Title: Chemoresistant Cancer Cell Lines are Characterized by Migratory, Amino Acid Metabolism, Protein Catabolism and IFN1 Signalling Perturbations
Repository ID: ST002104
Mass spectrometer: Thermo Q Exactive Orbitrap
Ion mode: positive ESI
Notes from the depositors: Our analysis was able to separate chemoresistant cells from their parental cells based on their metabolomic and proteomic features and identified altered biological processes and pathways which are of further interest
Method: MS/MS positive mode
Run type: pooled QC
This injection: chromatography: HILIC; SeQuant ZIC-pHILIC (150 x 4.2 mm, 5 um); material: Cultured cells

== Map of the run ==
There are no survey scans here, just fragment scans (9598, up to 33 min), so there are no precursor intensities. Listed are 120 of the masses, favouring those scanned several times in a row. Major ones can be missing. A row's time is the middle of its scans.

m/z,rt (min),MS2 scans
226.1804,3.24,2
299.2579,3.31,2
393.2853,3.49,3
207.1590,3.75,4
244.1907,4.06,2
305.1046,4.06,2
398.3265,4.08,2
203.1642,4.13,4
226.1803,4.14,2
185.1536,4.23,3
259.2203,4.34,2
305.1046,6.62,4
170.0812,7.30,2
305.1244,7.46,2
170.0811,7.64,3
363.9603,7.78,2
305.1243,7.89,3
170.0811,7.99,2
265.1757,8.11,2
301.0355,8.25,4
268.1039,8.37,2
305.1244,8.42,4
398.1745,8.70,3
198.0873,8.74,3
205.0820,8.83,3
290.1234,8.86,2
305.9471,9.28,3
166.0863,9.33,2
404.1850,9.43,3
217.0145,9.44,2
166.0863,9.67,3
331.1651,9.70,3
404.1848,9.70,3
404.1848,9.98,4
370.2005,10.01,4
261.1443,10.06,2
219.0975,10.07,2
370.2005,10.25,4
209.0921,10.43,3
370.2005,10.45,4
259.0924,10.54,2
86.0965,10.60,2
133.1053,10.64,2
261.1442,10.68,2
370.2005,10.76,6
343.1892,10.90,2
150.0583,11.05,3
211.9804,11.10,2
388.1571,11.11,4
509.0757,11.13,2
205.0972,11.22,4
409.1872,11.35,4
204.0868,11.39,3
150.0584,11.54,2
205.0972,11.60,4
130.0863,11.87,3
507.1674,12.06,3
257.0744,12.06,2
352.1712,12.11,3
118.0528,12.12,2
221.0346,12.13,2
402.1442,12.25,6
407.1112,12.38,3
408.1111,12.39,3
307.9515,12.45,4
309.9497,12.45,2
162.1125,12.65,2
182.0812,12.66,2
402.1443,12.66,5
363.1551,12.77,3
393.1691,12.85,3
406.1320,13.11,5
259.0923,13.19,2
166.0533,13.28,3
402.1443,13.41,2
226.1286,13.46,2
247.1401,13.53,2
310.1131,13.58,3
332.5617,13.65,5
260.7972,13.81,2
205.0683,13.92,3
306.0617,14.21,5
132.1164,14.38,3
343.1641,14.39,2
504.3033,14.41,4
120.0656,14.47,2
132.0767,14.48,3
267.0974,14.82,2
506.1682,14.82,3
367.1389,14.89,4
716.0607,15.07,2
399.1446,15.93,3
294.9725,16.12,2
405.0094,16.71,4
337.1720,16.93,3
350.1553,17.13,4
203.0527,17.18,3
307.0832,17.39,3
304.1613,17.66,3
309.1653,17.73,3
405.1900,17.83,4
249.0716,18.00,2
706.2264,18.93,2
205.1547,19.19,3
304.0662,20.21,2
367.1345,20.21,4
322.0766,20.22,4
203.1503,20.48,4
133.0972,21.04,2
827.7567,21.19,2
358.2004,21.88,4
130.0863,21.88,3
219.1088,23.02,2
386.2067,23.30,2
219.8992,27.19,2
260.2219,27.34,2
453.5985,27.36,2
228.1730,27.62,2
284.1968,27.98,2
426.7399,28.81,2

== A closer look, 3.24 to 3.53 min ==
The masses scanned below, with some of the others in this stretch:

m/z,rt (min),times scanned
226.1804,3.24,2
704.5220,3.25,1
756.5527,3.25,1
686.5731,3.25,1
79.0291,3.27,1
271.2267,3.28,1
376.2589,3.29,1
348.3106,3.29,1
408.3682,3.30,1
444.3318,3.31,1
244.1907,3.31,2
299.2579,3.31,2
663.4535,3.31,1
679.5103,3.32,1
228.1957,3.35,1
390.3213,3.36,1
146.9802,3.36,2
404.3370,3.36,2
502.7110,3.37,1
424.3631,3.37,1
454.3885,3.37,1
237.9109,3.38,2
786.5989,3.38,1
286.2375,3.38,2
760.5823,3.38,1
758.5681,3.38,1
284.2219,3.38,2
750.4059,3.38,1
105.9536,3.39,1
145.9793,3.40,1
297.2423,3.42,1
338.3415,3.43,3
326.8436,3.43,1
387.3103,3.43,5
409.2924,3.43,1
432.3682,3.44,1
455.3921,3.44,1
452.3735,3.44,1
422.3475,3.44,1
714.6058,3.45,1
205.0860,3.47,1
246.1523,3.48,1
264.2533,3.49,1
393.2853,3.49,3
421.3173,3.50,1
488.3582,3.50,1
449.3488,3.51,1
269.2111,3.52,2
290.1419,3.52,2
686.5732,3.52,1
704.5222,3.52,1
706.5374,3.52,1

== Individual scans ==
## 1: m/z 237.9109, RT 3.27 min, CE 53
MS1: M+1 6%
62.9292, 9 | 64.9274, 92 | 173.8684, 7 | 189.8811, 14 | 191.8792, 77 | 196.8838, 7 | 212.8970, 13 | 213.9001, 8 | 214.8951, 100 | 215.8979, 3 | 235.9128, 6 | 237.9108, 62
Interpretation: Reads as inorganic or metal-containing ion. Confidence 0.80.

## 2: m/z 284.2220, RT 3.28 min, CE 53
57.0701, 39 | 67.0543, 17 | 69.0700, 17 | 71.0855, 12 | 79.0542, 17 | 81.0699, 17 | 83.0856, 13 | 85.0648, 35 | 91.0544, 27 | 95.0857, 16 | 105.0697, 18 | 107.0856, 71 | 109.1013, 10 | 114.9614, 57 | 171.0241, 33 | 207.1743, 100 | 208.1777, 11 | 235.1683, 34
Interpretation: Tentatively Juvabione, COC(=O)C1=CCC(C(C)CC(=O)CC(C)C)CC1 (C16H26O3, [M+NH4]+). Confidence 0.53. The spectrum may be mixed.
Possible structures for C16H26O3 [M+NH4]+ (probability):
- Juvabione, COC(=O)C1=CCC(C(C)CC(=O)CC(C)C)CC1, p=53%
- COC(=O)C1(C(CC(C)C)C(=O)C(C)C)CC=CC1, p=4%
- none of these, p=43%
Peak formulas, by exact mass:
- m/z 57.0701 C4H9+
- m/z 67.0543 C5H7+
- m/z 69.0700 C5H9+
- m/z 71.0855 C5H11+
- m/z 79.0542 C6H7+
- m/z 81.0699 C6H9+
- m/z 83.0856 C6H11+
- m/z 85.0648 C5H9O+ (C11H21NO2 lost)
- m/z 91.0544 C7H7+
- m/z 95.0857 C7H11+ (C9H19NO3 lost)
- m/z 105.0697 C8H9+
- m/z 107.0856 C8H11+ (C8H19NO3 lost)
- m/z 109.1013 C8H13+ (C8H17NO3 lost)
- m/z 207.1743 C14H23O+ (C2H7NO2 lost)

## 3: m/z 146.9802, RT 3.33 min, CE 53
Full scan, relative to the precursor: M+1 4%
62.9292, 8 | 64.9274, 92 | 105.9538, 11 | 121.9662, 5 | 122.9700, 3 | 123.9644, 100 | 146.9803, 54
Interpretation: Reads as inorganic or metal-containing ion. Confidence 0.80.

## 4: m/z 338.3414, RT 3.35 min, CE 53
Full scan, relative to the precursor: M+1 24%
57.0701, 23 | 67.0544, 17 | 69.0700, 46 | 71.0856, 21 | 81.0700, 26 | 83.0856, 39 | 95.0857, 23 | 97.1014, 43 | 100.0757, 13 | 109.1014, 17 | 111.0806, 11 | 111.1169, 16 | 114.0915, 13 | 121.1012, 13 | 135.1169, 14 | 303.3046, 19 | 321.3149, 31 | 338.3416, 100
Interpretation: Likely formula C22H43NO ([M+H]+, ion C22H44NO+). Confidence 0.94. Likely class: Fatty Acyls.
Peak formulas, by exact mass:
- m/z 57.0701 C4H9+
- m/z 67.0544 C5H7+
- m/z 69.0700 C5H9+
- m/z 71.0856 C5H11+
- m/z 81.0700 C6H9+
- m/z 83.0856 C6H11+
- m/z 95.0857 C7H11+
- m/z 97.1014 C7H13+
- m/z 100.0757 C5H10NO+
- m/z 109.1014 C8H13+
- m/z 111.0806 C7H11O+
- m/z 111.1169 C8H15+
- m/z 114.0915 C6H12NO+
- m/z 121.1012 C9H13+
- m/z 135.1169 C10H15+
- m/z 303.3046 C22H39+ (H2O + NH3 lost)
- m/z 321.3149 C22H41O+ (NH3 lost)
- m/z 338.3416 C22H44NO+ (precursor)

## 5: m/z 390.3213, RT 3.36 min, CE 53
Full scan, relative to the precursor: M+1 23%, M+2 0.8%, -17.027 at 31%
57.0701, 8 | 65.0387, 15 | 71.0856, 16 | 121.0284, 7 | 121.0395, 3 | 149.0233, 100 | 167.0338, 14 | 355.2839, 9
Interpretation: Likely formula C21H40O5 ([M+NH4]+, ion C21H44NO5+).

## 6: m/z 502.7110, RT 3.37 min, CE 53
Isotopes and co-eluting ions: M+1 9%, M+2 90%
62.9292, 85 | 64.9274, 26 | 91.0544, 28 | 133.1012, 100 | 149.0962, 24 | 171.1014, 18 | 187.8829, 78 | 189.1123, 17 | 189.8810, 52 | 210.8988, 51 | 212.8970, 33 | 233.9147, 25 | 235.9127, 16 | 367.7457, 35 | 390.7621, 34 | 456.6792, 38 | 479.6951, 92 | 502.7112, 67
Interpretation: Reads as inorganic or metal-containing ion. Confidence 0.80.

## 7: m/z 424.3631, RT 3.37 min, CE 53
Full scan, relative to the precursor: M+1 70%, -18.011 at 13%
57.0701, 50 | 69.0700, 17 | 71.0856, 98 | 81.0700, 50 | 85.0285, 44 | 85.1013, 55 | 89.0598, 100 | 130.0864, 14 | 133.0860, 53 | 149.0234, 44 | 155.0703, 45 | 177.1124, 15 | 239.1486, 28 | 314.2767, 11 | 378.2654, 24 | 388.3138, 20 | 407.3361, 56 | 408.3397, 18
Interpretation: Mass differences fit NH3 to 407.3361. Small ions: 155.0703 C8H11O3+, 133.0860 C6H13O3+, 130.0864 C6H12NO2+, 89.0598 C4H9O2+, 85.1013 C6H13+, 85.0285 C4H5O2+, 81.0700 C6H9+, 71.0856 C5H11+, 69.0700 C5H9+, 57.0701 C4H9+.

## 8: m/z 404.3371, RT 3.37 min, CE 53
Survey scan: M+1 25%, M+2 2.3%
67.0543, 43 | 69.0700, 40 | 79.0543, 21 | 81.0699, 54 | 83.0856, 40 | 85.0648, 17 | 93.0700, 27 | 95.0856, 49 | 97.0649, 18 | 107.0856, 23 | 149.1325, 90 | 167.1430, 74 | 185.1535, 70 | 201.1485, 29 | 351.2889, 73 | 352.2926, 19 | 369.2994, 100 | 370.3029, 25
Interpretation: Likely formula C22H42O5 ([M+NH4]+, ion C22H46NO5+). Confidence 0.98.
Peak formulas, by exact mass:
- m/z 67.0543 C5H7+
- m/z 69.0700 C5H9+
- m/z 79.0543 C6H7+
- m/z 81.0699 C6H9+
- m/z 83.0856 C6H11+
- m/z 85.0648 C5H9O+
- m/z 93.0700 C7H9+
- m/z 95.0856 C7H11+
- m/z 97.0649 C6H9O+
- m/z 107.0856 C8H11+
- m/z 149.1325 C11H17+
- m/z 167.1430 C11H19O+
- m/z 185.1535 C11H21O2+
- m/z 201.1485 C11H21O3+
- m/z 351.2889 C22H39O3+ (2 H2O + NH3 lost)
- m/z 369.2994 C22H41O4+ (H2O + NH3 lost)

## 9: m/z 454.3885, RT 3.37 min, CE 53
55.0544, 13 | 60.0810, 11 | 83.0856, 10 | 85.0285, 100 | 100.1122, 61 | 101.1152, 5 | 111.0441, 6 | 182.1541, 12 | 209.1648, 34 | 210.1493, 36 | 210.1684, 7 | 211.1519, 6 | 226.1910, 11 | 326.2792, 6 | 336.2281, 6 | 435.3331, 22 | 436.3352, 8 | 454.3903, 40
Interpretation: Tentative composition C27H52NO4+. Confidence 0.54. The spectrum may be mixed.
Peak formulas, by exact mass:
- m/z 55.0544 C4H7+
- m/z 60.0810 C3H10N+
- m/z 83.0856 C6H11+
- m/z 85.0285 C4H5O2+
- m/z 100.1122 C6H14N+
- m/z 111.0441 C6H7O2+
- m/z 182.1541 C11H20NO+
- m/z 210.1493 C12H20NO2+
- m/z 454.3903 C27H52NO4+ (precursor)

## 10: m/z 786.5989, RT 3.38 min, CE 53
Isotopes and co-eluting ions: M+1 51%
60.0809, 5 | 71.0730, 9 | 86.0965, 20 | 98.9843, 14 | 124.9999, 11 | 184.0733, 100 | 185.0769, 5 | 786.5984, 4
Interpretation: [M+H]+ of PC 36:2, C44H84NO8P (rule-based lipid annotation).
Peak formulas, by exact mass:
- m/z 60.0809 C3H10N+
- m/z 86.0965 C5H12N+
- m/z 98.9843 H4O4P+
- m/z 124.9999 C2H6O4P+
- m/z 184.0733 C5H15NO4P+
- m/z 786.5984 C44H85NO8P+ (precursor)

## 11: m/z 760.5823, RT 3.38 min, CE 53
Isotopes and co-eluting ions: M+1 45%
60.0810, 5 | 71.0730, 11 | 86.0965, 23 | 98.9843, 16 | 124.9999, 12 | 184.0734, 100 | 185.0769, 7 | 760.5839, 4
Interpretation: Fragments are those of a phosphatidylcholine. Mass fits PC 34:1, C42H82NO8P, as [M+H]+.
Peak formulas, by exact mass:
- m/z 60.0810 C3H10N+
- m/z 86.0965 C5H12N+
- m/z 98.9843 H4O4P+
- m/z 124.9999 C2H6O4P+
- m/z 184.0734 C5H15NO4P+
- m/z 760.5839 C42H83NO8P+ (precursor)

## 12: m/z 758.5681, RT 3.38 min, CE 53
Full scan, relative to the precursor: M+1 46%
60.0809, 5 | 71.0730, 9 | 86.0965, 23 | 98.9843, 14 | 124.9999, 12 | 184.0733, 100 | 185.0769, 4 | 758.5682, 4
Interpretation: [M+H]+ of PC 34:2, C42H80NO8P (rule-based lipid annotation).
Peak formulas, by exact mass:
- m/z 60.0809 C3H10N+
- m/z 86.0965 C5H12N+
- m/z 98.9843 H4O4P+
- m/z 124.9999 C2H6O4P+
- m/z 184.0733 C5H15NO4P+
- m/z 758.5682 C42H81NO8P+ (precursor)

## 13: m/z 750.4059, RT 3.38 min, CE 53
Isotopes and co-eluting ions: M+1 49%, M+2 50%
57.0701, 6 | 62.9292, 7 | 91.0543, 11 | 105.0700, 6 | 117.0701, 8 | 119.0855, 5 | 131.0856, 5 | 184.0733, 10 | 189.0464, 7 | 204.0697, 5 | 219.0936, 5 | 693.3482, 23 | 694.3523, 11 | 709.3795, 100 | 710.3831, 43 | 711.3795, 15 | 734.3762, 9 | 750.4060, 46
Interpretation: Small ions: 131.0856 C10H11+, 119.0855 C9H11+, 117.0701 C9H9+, 105.0700 C8H9+, 91.0543 C7H7+, 57.0701 C4H9+.

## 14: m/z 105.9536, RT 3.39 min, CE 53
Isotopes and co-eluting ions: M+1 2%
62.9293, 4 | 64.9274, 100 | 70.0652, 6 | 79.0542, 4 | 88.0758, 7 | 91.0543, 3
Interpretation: Reads as inorganic or metal-containing ion. Confidence 0.80.

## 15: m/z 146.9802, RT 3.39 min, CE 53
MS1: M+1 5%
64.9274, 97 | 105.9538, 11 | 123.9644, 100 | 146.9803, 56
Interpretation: Reads as inorganic or metal-containing ion. Confidence 0.80.

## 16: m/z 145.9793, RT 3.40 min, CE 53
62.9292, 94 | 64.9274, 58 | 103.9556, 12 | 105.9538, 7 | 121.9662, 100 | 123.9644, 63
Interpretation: Reads as inorganic or metal-containing ion. Confidence 0.80. The spectrum may be mixed.

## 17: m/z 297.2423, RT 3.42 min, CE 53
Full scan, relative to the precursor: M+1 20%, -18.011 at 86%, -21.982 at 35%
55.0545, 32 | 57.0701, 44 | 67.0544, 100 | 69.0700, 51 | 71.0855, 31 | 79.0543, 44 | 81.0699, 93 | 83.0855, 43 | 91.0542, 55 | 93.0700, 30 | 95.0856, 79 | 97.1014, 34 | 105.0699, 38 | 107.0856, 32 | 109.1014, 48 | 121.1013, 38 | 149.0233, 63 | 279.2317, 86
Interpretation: Composition C18H33O3+; not identified further. Confidence 1.00.
Peak formulas, by exact mass:
- m/z 55.0545 C4H7+
- m/z 57.0701 C4H9+
- m/z 67.0544 C5H7+
- m/z 69.0700 C5H9+
- m/z 71.0855 C5H11+
- m/z 79.0543 C6H7+
- m/z 81.0699 C6H9+
- m/z 83.0855 C6H11+
- m/z 91.0542 C7H7+
- m/z 93.0700 C7H9+
- m/z 95.0856 C7H11+
- m/z 97.1014 C7H13+
- m/z 105.0699 C8H9+
- m/z 107.0856 C8H11+ (C10H22O3 lost)
- m/z 109.1014 C8H13+ (C10H20O3 lost)
- m/z 121.1013 C9H13+ (C9H20O3 lost)
- m/z 279.2317 C18H31O2+ (H2O lost)

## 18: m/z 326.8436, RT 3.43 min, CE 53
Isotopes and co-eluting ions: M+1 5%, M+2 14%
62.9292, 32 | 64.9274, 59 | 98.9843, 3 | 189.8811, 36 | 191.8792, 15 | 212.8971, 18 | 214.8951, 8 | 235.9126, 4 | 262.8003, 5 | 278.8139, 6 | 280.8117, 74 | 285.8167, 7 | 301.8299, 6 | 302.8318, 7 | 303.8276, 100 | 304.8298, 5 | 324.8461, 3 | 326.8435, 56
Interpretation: Reads as inorganic or metal-containing ion. Confidence 0.80.

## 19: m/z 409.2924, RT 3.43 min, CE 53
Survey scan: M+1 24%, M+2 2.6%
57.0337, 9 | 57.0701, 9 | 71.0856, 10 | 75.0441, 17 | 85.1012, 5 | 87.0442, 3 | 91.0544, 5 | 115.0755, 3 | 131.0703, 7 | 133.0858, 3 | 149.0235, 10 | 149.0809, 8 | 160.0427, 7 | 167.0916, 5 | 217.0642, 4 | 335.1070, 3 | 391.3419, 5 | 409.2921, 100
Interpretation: Appears at about the same time as scan 8, and together they fit one molecule, C22H42O5, as [M+NH4]+ there and [M+Na]+ here. Without that clue: Small ions: 167.0916 C6H15O5+, 149.0809 C6H13O4+, 133.0858 C6H13O3+, 131.0703 C6H11O3+, 115.0755 C6H11O2+, 91.0544 C7H7+, 87.0442 C4H7O2+, 85.1012 C6H13+, 75.0441 C3H7O2+, 71.0856 C5H11+, 57.0701 C4H9+, 57.0337 C3H5O+.

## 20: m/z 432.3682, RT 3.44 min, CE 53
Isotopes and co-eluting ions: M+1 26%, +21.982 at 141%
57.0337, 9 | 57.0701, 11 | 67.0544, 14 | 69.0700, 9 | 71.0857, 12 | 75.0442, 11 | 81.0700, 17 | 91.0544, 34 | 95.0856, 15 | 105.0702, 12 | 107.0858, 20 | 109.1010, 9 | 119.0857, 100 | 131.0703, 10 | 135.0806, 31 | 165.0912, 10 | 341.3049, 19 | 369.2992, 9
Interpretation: Tentative composition C24H50NO5+. Confidence 0.80.
Peak formulas, by exact mass:
- m/z 57.0337 C3H5O+
- m/z 57.0701 C4H9+
- m/z 67.0544 C5H7+
- m/z 69.0700 C5H9+
- m/z 71.0857 C5H11+
- m/z 75.0442 C3H7O2+
- m/z 81.0700 C6H9+
- m/z 91.0544 C7H7+
- m/z 95.0856 C7H11+
- m/z 105.0702 C8H9+
- m/z 107.0858 C8H11+
- m/z 109.1010 C8H13+
- m/z 119.0857 C9H11+
- m/z 131.0703 C6H11O3+
- m/z 135.0806 C9H11O+
- m/z 165.0912 C10H13O2+
- m/z 341.3049 C21H41O3+ (C3H9NO2 lost)
- m/z 369.2992 C22H41O4+

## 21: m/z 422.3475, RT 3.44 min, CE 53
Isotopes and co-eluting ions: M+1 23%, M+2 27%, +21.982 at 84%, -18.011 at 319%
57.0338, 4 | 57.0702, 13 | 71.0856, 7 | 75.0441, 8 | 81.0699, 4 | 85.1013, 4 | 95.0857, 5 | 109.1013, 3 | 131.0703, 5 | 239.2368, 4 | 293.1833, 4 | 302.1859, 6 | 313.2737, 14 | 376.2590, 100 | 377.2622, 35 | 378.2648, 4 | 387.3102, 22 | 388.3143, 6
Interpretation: Composition C22H48NO6+; not identified further. Much of the strong signal is not assigned to this ion.

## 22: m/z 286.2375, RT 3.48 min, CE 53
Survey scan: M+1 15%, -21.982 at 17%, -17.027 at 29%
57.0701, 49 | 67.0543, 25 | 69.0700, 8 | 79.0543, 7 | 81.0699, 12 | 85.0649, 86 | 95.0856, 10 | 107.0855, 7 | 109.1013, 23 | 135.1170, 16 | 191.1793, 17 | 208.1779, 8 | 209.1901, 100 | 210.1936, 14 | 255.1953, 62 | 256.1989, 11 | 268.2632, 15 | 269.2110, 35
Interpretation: Composition C16H32NO3+; not identified further. Confidence 1.00.
Peak formulas, by exact mass:
- m/z 57.0701 C4H9+
- m/z 67.0543 C5H7+
- m/z 69.0700 C5H9+
- m/z 79.0543 C6H7+
- m/z 81.0699 C6H9+
- m/z 85.0649 C5H9O+
- m/z 95.0856 C7H11+ (C9H21NO3 lost)
- m/z 107.0855 C8H11+
- m/z 109.1013 C8H13+ (C8H19NO3 lost)
- m/z 135.1170 C10H15+
- m/z 191.1793 C14H23+
- m/z 209.1901 C14H25O+ (C2H7NO2 lost)
- m/z 255.1953 C15H27O3+ (CH5N lost)
- m/z 269.2110 C16H29O3+ (NH3 lost)

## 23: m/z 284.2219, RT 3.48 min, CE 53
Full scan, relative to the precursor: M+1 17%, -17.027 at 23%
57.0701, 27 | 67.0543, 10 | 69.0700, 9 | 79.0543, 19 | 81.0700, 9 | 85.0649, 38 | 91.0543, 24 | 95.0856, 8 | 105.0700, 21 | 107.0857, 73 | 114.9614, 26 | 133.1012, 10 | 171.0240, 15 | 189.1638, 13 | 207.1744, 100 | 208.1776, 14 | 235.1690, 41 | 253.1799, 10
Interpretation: Composition C16H30NO3+; not identified further. Confidence 1.00.
Peak formulas, by exact mass:
- m/z 57.0701 C4H9+
- m/z 67.0543 C5H7+
- m/z 69.0700 C5H9+
- m/z 79.0543 C6H7+
- m/z 81.0700 C6H9+
- m/z 85.0649 C5H9O+ (C11H21NO2 lost)
- m/z 91.0543 C7H7+
- m/z 95.0856 C7H11+ (C9H19NO3 lost)
- m/z 105.0700 C8H9+
- m/z 107.0857 C8H11+ (C8H19NO3 lost)
- m/z 133.1012 C10H13+
- m/z 189.1638 C14H21+
- m/z 207.1744 C14H23O+ (C2H7NO2 lost)
- m/z 235.1690 C15H23O2+
- m/z 253.1799 C15H25O3+ (CH5N lost)

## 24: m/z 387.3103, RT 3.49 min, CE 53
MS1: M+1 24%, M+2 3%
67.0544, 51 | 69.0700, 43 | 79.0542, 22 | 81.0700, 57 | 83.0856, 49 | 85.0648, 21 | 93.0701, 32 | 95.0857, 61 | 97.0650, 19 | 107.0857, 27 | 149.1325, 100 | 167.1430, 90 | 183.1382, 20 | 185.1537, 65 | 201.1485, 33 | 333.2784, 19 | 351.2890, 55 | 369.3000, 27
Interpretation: Composition C22H43O5+; not identified further. Confidence 0.99.
Peak formulas, by exact mass:
- m/z 67.0544 C5H7+
- m/z 69.0700 C5H9+
- m/z 79.0542 C6H7+
- m/z 81.0700 C6H9+
- m/z 83.0856 C6H11+
- m/z 85.0648 C5H9O+
- m/z 93.0701 C7H9+
- m/z 95.0857 C7H11+
- m/z 97.0650 C6H9O+
- m/z 107.0857 C8H11+
- m/z 149.1325 C11H17+
- m/z 167.1430 C11H19O+
- m/z 183.1382 C11H19O2+
- m/z 185.1537 C11H21O2+
- m/z 201.1485 C11H21O3+ (C11H22O2 lost)
- m/z 333.2784 C22H37O2+ (3 H2O lost)
- m/z 351.2890 C22H39O3+ (2 H2O lost)
- m/z 369.3000 C22H41O4+ (H2O lost)

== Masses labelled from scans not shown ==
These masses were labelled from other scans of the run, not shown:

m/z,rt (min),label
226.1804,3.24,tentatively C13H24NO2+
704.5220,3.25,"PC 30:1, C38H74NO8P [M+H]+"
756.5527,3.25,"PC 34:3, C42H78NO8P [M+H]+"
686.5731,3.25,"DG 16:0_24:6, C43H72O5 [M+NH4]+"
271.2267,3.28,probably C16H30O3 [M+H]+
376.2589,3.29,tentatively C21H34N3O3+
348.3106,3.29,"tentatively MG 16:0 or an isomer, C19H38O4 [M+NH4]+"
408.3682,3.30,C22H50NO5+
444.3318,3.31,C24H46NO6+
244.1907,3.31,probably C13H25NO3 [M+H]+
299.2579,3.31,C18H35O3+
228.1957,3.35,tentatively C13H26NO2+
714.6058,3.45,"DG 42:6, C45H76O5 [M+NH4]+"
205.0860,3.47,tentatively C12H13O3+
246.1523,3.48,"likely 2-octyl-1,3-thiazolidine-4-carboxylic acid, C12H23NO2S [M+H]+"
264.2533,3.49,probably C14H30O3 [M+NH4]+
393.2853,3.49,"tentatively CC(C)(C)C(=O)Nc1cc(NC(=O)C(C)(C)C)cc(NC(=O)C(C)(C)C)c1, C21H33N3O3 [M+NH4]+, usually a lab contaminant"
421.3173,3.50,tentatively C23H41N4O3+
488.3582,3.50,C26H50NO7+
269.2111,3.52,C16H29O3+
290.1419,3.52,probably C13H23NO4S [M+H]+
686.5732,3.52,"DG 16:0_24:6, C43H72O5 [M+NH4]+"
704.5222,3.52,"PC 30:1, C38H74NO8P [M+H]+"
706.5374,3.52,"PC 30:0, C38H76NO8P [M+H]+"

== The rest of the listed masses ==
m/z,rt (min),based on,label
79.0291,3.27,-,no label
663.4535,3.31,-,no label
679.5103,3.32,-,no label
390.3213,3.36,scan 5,probably C21H40O5 [M+NH4]+
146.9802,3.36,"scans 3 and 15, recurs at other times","probably an inorganic or metal-containing ion (perhaps background, or a peak's tail)"
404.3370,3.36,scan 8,probably C22H42O5 [M+NH4]+
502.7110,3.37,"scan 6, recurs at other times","probably an inorganic or metal-containing ion (perhaps background, or a peak's tail)"
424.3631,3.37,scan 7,no label
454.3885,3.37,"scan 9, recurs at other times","tentatively C27H52NO4+ (the spectrum may be mixed) (perhaps background, or a peak's tail)"
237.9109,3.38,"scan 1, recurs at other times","probably an inorganic or metal-containing ion (perhaps background, or a peak's tail)"
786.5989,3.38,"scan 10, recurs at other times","PC 36:2, C44H84NO8P [M+H]+ (perhaps background, or a peak's tail)"
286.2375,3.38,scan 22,C16H32NO3+
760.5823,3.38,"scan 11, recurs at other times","PC 34:1, C42H82NO8P [M+H]+ (perhaps background, or a peak's tail)"
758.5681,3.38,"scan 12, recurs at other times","PC 34:2, C42H80NO8P [M+H]+ (perhaps background, or a peak's tail)"
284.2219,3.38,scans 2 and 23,"tentatively Juvabione, C16H26O3 [M+NH4]+ (the spectrum may be mixed)"
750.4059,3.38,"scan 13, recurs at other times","no label (perhaps background, or a peak's tail)"
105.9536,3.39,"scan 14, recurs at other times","probably an inorganic or metal-containing ion (perhaps background, or a peak's tail)"
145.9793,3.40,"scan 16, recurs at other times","probably an inorganic or metal-containing ion (perhaps background, or a peak's tail)"
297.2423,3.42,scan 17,C18H33O3+
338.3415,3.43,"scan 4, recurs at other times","probably C22H43NO [M+H]+ (perhaps background, or a peak's tail)"
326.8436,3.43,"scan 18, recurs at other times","probably an inorganic or metal-containing ion (perhaps background, or a peak's tail)"
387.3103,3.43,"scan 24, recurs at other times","C22H43O5+ (perhaps background, or a peak's tail)"
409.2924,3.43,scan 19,no label
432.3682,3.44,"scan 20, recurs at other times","tentatively C24H50NO5+ (perhaps background, or a peak's tail)"
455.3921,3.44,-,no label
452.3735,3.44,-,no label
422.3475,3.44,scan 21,probably C22H48NO6+ (the spectrum may be mixed)
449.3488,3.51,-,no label